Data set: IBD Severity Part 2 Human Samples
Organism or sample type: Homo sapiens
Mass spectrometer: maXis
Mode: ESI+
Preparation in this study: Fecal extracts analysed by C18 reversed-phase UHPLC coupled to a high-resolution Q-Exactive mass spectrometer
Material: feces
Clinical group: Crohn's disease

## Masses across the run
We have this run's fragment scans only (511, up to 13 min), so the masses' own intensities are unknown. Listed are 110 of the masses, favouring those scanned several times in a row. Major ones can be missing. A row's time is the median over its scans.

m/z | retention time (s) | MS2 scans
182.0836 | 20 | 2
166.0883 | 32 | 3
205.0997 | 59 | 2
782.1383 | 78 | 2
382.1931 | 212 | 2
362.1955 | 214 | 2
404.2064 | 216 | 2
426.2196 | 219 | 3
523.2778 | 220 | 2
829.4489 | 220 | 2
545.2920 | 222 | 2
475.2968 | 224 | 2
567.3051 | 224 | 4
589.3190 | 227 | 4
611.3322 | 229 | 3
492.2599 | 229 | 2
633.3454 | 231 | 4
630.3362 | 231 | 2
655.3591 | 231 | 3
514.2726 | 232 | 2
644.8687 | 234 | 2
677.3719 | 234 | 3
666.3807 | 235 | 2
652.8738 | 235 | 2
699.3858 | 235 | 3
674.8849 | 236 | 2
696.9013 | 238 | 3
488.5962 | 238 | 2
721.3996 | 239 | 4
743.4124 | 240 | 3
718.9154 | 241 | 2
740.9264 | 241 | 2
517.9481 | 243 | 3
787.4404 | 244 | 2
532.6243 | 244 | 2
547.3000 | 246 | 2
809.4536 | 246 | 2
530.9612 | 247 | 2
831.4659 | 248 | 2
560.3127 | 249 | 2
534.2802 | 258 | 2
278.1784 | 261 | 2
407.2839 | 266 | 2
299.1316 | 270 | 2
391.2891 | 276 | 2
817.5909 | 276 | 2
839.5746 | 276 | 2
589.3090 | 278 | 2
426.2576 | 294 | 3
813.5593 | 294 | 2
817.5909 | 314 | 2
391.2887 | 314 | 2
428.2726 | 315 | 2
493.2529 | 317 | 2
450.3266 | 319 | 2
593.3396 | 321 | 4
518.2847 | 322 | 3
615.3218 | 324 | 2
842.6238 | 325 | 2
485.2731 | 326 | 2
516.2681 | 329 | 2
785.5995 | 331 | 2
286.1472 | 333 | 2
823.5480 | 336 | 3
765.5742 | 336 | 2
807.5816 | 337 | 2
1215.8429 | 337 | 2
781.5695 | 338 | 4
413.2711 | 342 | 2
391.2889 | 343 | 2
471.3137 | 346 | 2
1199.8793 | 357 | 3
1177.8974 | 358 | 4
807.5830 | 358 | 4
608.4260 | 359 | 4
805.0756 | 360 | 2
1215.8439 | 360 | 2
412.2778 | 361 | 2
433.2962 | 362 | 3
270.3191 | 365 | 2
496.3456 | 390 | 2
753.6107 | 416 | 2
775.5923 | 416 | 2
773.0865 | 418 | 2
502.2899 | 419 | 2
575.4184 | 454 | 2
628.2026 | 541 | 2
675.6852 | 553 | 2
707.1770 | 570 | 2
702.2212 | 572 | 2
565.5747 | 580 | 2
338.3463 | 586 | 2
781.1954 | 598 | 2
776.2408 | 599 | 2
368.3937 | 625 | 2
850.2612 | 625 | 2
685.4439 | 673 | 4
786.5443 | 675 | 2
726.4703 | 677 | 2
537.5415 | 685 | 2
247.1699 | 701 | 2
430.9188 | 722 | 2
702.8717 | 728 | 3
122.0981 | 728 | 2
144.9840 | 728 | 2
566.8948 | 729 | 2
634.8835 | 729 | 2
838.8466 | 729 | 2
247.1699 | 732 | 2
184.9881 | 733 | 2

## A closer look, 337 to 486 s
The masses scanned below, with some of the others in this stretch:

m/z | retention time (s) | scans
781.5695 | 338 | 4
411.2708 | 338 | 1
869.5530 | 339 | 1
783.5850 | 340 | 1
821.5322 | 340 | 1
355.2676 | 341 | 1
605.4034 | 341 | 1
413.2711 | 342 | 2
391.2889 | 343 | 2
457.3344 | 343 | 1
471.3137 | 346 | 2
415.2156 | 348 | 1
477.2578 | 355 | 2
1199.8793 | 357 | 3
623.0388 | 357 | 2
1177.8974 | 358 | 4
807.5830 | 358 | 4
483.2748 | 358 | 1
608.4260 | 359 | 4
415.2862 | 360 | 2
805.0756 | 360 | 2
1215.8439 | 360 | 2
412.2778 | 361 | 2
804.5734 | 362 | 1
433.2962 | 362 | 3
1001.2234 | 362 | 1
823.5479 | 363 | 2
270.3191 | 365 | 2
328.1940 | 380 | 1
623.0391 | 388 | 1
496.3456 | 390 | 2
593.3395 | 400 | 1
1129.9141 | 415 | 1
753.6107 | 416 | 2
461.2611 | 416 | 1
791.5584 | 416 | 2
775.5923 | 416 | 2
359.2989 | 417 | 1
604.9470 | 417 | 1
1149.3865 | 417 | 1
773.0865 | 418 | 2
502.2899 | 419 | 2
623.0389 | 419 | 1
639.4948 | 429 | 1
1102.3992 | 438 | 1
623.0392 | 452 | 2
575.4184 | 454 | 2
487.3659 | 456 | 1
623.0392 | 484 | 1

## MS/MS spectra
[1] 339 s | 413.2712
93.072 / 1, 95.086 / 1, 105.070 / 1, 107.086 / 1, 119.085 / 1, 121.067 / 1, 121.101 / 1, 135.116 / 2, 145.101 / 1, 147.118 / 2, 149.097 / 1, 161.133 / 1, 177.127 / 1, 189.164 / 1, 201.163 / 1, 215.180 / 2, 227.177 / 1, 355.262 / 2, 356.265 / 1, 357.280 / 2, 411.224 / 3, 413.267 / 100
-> Tentative composition C24H38NaO4+. Another ion of the same compound would help confirm this. (p = 0.86).
Assigned peaks: 413.267 C24H38NaO4+ precursor; 215.180 C16H23+ loss of C8H15NaO4; 201.163 C15H21+; 189.164 C14H21+; 177.127 C12H17O+; 161.133 C12H17+; 149.097 C10H13O+; 145.101 C11H13+; 135.116 C10H15+; 121.101 C9H13+; 119.085 C9H11+; 107.086 C8H11+; 105.070 C8H9+; 95.086 C7H11+

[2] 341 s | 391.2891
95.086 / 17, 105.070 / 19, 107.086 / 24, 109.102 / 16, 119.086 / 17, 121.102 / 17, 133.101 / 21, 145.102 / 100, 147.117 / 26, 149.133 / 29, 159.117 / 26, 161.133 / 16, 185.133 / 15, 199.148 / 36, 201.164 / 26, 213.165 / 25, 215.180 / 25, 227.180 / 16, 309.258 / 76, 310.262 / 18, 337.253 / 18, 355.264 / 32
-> Likely formula C24H38O4 ([M+H]+, ion C24H39O4+). (p = 0.83). Likely class: Steroids and steroid derivatives. This scan alone may not settle the call.
Assigned peaks: 355.264 C24H35O2+ loss of 2 H2O; 337.253 C24H33O+ loss of 3 H2O; 309.258 C23H33+; 227.180 C17H23+ loss of C7H16O4; 215.180 C16H23+ loss of C8H16O4; 213.165 C16H21+ loss of C8H18O4; 201.164 C15H21+ loss of C9H18O4; 199.148 C15H19+ loss of C9H20O4; 185.133 C14H17+; 161.133 C12H17+; 159.117 C12H15+; 149.133 C11H17+; 147.117 C11H15+; 145.102 C11H13+; 133.101 C10H13+; 121.102 C9H13+; 119.086 C9H11+; 109.102 C8H13+; 107.086 C8H11+; 105.070 C8H9+; 95.086 C7H11+

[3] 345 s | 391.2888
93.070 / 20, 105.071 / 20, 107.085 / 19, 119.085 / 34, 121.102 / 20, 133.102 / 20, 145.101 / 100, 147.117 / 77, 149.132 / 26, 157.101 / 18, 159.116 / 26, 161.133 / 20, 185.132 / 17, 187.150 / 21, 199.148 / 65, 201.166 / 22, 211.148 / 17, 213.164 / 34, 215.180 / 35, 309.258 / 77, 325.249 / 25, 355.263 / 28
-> [M+H]+ of C24H38O4; best candidate, uncertain: 12-Ketolithocholic acid, CC(CCC(=O)O)C1CCC2C3CCC4CC(O)CCC4(C)C3CC(=O)C12C. (p = 0.50). Likely class: Steroids and steroid derivatives.
Structure candidates for C24H38O4 [M+H]+, most likely first: 12-Ketolithocholic acid, CC(CCC(=O)O)C1CCC2C3CCC4CC(O)CCC4(C)C3CC(=O)C12C, p=0.50; 7beta-Hydroxy-12-oxo-5beta-cholan-24-oic Acid, CC(CCC(=O)O)C1CCC2C3C(O)CC4CCCCC4(C)C3CC(=O)C12C, p=0.04; not listed, p=0.46
Assigned peaks: 355.263 C24H35O2+ loss of 2 H2O; 325.249 C23H33O+; 309.258 C23H33+; 215.180 C16H23+ loss of C8H16O4; 213.164 C16H21+ loss of C8H18O4; 211.148 C16H19+; 199.148 C15H19+ loss of C9H20O4; 185.132 C14H17+; 161.133 C12H17+; 159.116 C12H15+; 157.101 C12H13+; 149.132 C11H17+; 147.117 C11H15+; 145.101 C11H13+; 133.102 C10H13+; 121.102 C9H13+; 119.085 C9H11+; 107.085 C8H11+; 105.071 C8H9+; 93.070 C7H9+

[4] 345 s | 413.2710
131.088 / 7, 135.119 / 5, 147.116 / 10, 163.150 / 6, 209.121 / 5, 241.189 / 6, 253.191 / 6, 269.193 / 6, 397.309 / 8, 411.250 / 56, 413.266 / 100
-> Appears at about the same time as scan 3, and the two masses fit one molecule, C24H38O4, as [M+H]+ there and [M+Na]+ here. That would make the ion C24H38NaO4+.

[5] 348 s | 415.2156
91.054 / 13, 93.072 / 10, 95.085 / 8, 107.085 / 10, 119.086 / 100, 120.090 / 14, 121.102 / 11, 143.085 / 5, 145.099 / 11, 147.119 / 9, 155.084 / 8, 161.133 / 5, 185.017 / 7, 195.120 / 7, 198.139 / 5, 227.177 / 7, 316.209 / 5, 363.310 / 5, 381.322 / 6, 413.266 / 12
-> Tentative composition C24H31O6+. (p = 0.66).
Assigned peaks: 227.177 C17H23+ loss of C7H8O6; 195.120 C8H19O5+; 161.133 C12H17+; 155.084 C12H11+; 145.099 C11H13+; 143.085 C11H11+; 121.102 C9H13+; 119.086 C9H11+; 107.085 C8H11+; 95.085 C7H11+; 91.054 C7H7+

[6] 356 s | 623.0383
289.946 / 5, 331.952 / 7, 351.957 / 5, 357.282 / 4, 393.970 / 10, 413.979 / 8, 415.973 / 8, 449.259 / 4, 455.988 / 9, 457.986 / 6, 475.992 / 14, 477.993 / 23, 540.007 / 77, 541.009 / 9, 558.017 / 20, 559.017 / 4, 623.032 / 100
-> Likely inorganic or metal-containing ion. This scan alone may not settle the call. (p = 0.78)

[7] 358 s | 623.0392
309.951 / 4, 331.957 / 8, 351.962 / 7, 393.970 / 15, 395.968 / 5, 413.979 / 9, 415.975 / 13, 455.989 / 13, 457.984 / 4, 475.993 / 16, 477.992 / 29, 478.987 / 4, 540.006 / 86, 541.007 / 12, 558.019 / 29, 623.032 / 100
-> Likely inorganic or metal-containing ion. This scan alone may not settle the call. (p = 0.77)

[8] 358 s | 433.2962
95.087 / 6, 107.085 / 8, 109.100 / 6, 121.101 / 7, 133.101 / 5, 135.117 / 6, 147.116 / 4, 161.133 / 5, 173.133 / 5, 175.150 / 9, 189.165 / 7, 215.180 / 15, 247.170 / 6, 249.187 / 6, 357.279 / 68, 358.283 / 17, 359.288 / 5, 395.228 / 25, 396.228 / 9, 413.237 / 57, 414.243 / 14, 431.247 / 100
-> Composition C24H42NaO5+; not identified further. Another ion of the same compound would help confirm this. Some main peaks are unassigned, so the spectrum may be mixed.

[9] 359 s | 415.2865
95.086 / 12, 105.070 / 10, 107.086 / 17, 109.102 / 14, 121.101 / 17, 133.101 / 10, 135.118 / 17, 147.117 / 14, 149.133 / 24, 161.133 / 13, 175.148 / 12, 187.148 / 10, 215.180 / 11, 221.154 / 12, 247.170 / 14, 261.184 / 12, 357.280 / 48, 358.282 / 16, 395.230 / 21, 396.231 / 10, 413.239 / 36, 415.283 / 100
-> Likely ChenoDeoxyCholic acid, CC(CCC(=O)O)C1CCC2C3C(O)CC4CC(O)CCC4(C)C3CCC12C or a close isomer (C24H40O4, [M+Na]+). (p = 0.88). Likely class: Steroids and steroid derivatives. This scan alone may not settle the call.
Assigned peaks: 415.283 C24H40NaO4+ precursor; 357.280 C24H37O2+; 261.184 C17H25O2+ loss of C7H15NaO2; 247.170 C16H23O2+ loss of C8H17NaO2; 221.154 C14H21O2+ loss of C10H19NaO2; 215.180 C16H23+; 187.148 C14H19+; 175.148 C13H19+; 161.133 C12H17+; 149.133 C11H17+; 147.117 C11H15+; 133.101 C10H13+; 121.101 C9H13+; 109.102 C8H13+; 107.086 C8H11+; 105.070 C8H9+; 95.086 C7H11+

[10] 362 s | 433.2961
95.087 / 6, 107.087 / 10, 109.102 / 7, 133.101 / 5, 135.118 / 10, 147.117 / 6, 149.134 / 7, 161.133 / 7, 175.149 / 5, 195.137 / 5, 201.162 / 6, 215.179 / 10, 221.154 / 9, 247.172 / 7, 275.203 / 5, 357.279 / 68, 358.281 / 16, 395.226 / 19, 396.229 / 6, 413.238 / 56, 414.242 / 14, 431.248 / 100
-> Tentative composition C24H42NaO5+. Another ion of the same compound would help confirm this. Some main peaks are unassigned, so the spectrum may be mixed.

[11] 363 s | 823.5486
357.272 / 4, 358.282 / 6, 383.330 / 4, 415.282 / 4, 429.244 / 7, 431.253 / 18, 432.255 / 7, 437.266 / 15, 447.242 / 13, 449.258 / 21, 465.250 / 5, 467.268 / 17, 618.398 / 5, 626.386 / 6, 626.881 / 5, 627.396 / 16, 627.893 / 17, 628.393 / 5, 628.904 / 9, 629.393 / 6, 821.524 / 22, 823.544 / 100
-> Tentative composition C48H80KO8+. Another ion of the same compound would help confirm this. (p = 0.57).
Assigned peaks: 823.544 C48H80KO8+ precursor; 627.396 C36H60KO6+ loss of C12H20O2; 465.250 C25H37O8+; 449.258 C31H38K+; 447.242 C31H36K+; 383.330 C27H43O+

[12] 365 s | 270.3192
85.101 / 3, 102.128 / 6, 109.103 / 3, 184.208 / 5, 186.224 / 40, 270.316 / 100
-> Tentative composition C18H40N+.

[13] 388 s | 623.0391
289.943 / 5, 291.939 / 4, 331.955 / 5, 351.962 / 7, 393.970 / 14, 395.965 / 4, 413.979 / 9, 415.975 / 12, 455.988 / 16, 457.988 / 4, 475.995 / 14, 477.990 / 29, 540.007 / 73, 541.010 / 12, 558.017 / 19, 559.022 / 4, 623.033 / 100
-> Likely inorganic or metal-containing ion. This scan alone may not settle the call. (p = 0.77)

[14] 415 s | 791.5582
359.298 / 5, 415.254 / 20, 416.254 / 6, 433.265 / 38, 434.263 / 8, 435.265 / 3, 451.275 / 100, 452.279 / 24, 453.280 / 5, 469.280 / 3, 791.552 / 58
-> Tentative composition C48H80KO6+. Another ion of the same compound would help confirm this. (p = 0.60).
Assigned peaks: 791.552 C48H80KO6+ precursor; 451.275 C24H44KO5+; 433.265 C24H42KO4+; 415.254 C24H40KO3+

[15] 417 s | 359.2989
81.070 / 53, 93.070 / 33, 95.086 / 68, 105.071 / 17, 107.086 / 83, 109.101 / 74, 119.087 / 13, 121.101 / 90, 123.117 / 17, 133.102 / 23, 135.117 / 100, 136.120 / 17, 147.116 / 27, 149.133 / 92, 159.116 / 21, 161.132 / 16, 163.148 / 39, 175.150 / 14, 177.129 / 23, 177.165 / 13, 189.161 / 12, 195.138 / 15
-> [M+H-H2O]+ of C24H40O3; best candidate, uncertain: Lithocholic acid, CC(CCC(=O)O)C1CCC2C3CCC4CC(O)CCC4(C)C3CCC12C. (p = 0.60). Likely class: Steroids and steroid derivatives.
Structure candidates for C24H40O3 [M+H-H2O]+, most likely first: Lithocholic acid, CC(CCC(=O)O)C1CCC2C3CCC4CC(O)CCC4(C)C3CCC12C, p=0.60; CC(CCC(=O)O)C1CCC2C3CCC4CCCC(O)C4(C)C3CCC12C, p=0.04; 7alpha-Hydroxy-5beta-cholan-24-oic Acid, CC(CCC(=O)O)C1CCC2C3C(O)CC4CCCCC4(C)C3CCC12C, p=0.03; not listed, p=0.33
Assigned peaks: 195.138 C12H19O2+ loss of C12H20; 189.161 C14H21+ loss of C10H18O2; 177.165 C13H21+ loss of C11H18O2; 163.148 C12H19+ loss of C12H20O2; 161.132 C12H17+ loss of C12H22O2; 159.116 C12H15+; 149.133 C11H17+; 147.116 C11H15+; 135.117 C10H15+; 133.102 C10H13+; 123.117 C9H15+; 121.101 C9H13+; 119.087 C9H11+; 109.101 C8H13+; 107.086 C8H11+; 105.071 C8H9+; 95.086 C7H11+; 93.070 C7H9+; 81.070 C6H9+

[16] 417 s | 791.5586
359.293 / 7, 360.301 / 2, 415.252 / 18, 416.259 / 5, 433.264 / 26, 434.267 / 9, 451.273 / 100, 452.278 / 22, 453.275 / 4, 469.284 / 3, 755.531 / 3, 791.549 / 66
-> Tentative composition C48H80KO6+. Another ion of the same compound would help confirm this. Some main peaks are unassigned, so the spectrum may be mixed.

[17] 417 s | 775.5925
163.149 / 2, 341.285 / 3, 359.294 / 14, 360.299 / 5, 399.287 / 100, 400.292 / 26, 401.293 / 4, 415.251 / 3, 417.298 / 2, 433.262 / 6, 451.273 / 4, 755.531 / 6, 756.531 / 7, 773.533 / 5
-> Appears at about the same time as scan 15, and the two masses fit one molecule, C24H40O3, as [M+H-H2O]+ there and [2M+Na]+ here. The ion is then C48H80NaO6+.

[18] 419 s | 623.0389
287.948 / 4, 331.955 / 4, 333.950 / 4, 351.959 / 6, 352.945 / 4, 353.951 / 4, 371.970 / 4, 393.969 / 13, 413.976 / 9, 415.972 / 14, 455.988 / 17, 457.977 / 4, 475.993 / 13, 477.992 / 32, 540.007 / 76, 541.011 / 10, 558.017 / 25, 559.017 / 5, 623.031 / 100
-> Likely inorganic or metal-containing ion. This scan alone may not settle the call. (p = 0.78)

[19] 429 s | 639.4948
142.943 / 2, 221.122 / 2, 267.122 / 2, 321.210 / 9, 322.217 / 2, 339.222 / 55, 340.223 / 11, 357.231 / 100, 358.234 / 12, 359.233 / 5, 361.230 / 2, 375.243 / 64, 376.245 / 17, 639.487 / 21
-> Tentative composition C36H67N2O7+. The call may need more than this one scan.

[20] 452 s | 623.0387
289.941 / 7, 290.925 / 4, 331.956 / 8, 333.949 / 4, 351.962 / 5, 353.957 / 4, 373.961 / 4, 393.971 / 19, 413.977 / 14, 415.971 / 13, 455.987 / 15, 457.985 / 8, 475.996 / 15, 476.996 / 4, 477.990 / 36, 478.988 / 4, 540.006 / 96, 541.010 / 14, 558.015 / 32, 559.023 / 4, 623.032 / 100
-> Likely inorganic or metal-containing ion. This scan alone may not settle the call. (p = 0.77)

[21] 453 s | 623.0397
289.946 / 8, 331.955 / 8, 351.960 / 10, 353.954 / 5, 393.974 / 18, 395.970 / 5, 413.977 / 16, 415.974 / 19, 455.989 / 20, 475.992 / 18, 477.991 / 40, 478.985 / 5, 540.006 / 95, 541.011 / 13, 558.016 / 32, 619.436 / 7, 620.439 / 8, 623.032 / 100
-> Likely inorganic or metal-containing ion. This scan alone may not settle the call. (p = 0.77)

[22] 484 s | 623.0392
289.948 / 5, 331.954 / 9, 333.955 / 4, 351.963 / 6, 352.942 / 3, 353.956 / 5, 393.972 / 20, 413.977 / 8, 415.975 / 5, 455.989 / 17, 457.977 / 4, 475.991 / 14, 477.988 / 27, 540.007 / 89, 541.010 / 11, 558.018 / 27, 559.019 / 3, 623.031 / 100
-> Likely inorganic or metal-containing ion. This scan alone may not settle the call. (p = 0.78)

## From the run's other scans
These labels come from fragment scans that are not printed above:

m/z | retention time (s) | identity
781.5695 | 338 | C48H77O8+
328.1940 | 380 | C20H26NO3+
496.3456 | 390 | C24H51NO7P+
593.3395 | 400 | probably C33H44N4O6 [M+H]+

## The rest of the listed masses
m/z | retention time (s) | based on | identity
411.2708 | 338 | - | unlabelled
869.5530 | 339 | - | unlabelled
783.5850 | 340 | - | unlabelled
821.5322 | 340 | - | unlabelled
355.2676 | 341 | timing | probably [M+H-2H2O]+ of the molecule that gives 391.2889 (tentatively 12-Ketolithocholic acid)
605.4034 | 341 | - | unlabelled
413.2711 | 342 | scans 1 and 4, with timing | probably [M+Na]+ of the molecule that gives 391.2889 (tentatively 12-Ketolithocholic acid)
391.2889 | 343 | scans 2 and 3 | tentatively 12-Ketolithocholic acid, C24H38O4 [M+H]+
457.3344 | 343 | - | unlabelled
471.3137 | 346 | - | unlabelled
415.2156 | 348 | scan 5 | tentatively C24H31O6+
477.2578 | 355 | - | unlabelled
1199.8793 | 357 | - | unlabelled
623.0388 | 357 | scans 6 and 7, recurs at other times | probably an inorganic or metal-containing ion (perhaps background, or a peak's tail)
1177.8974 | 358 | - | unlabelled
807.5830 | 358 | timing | probably [2M+Na]+ of the molecule that gives 415.2862 (likely ChenoDeoxyCholic acid or an isomer)
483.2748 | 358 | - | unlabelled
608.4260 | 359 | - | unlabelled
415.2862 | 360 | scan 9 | likely ChenoDeoxyCholic acid or an isomer, C24H40O4 [M+Na]+
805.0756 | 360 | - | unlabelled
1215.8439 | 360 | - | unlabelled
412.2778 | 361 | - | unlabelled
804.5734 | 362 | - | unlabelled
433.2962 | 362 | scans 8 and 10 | probably C24H42NaO5+ (the spectrum may be mixed)
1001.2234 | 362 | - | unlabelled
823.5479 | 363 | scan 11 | tentatively C48H80KO8+
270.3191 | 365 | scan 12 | tentatively C18H40N+
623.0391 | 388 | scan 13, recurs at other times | probably an inorganic or metal-containing ion (perhaps background, or a peak's tail)
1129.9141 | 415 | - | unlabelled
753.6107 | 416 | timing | probably [2M+H]+ of the molecule that gives 359.2989 (tentatively Lithocholic acid)
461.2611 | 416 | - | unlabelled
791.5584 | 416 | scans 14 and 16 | tentatively C48H80KO6+
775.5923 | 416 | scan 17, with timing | probably [2M+Na]+ of the molecule that gives 359.2989 (tentatively Lithocholic acid)
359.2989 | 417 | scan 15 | tentatively Lithocholic acid, C24H40O3 [M+H-H2O]+
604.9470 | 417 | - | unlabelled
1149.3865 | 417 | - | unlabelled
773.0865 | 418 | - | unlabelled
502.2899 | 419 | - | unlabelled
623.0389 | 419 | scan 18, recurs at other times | probably an inorganic or metal-containing ion (perhaps background, or a peak's tail)
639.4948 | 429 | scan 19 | tentatively C36H67N2O7+
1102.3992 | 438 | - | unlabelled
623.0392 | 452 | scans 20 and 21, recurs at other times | probably an inorganic or metal-containing ion (perhaps background, or a peak's tail)
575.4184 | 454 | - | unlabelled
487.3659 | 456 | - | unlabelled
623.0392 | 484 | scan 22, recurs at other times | probably an inorganic or metal-containing ion (perhaps background, or a peak's tail)

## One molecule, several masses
- At 343 s, 3 masses probably come from one molecule, tentatively 12-Ketolithocholic acid (C24H38O4): 391.2889 [M+H]+, 413.2711 [M+Na]+ and 355.2676 [M+H-2H2O]+.
- At 360 s, 2 masses probably come from one molecule, likely ChenoDeoxyCholic acid or an isomer (C24H40O4): 415.2862 [M+Na]+ and 807.5830 [2M+Na]+.
- At 417 s, 3 masses probably come from one molecule, tentatively Lithocholic acid (C24H40O3): 359.2989 [M+H-H2O]+, 753.6107 [2M+H]+ and 775.5923 [2M+Na]+.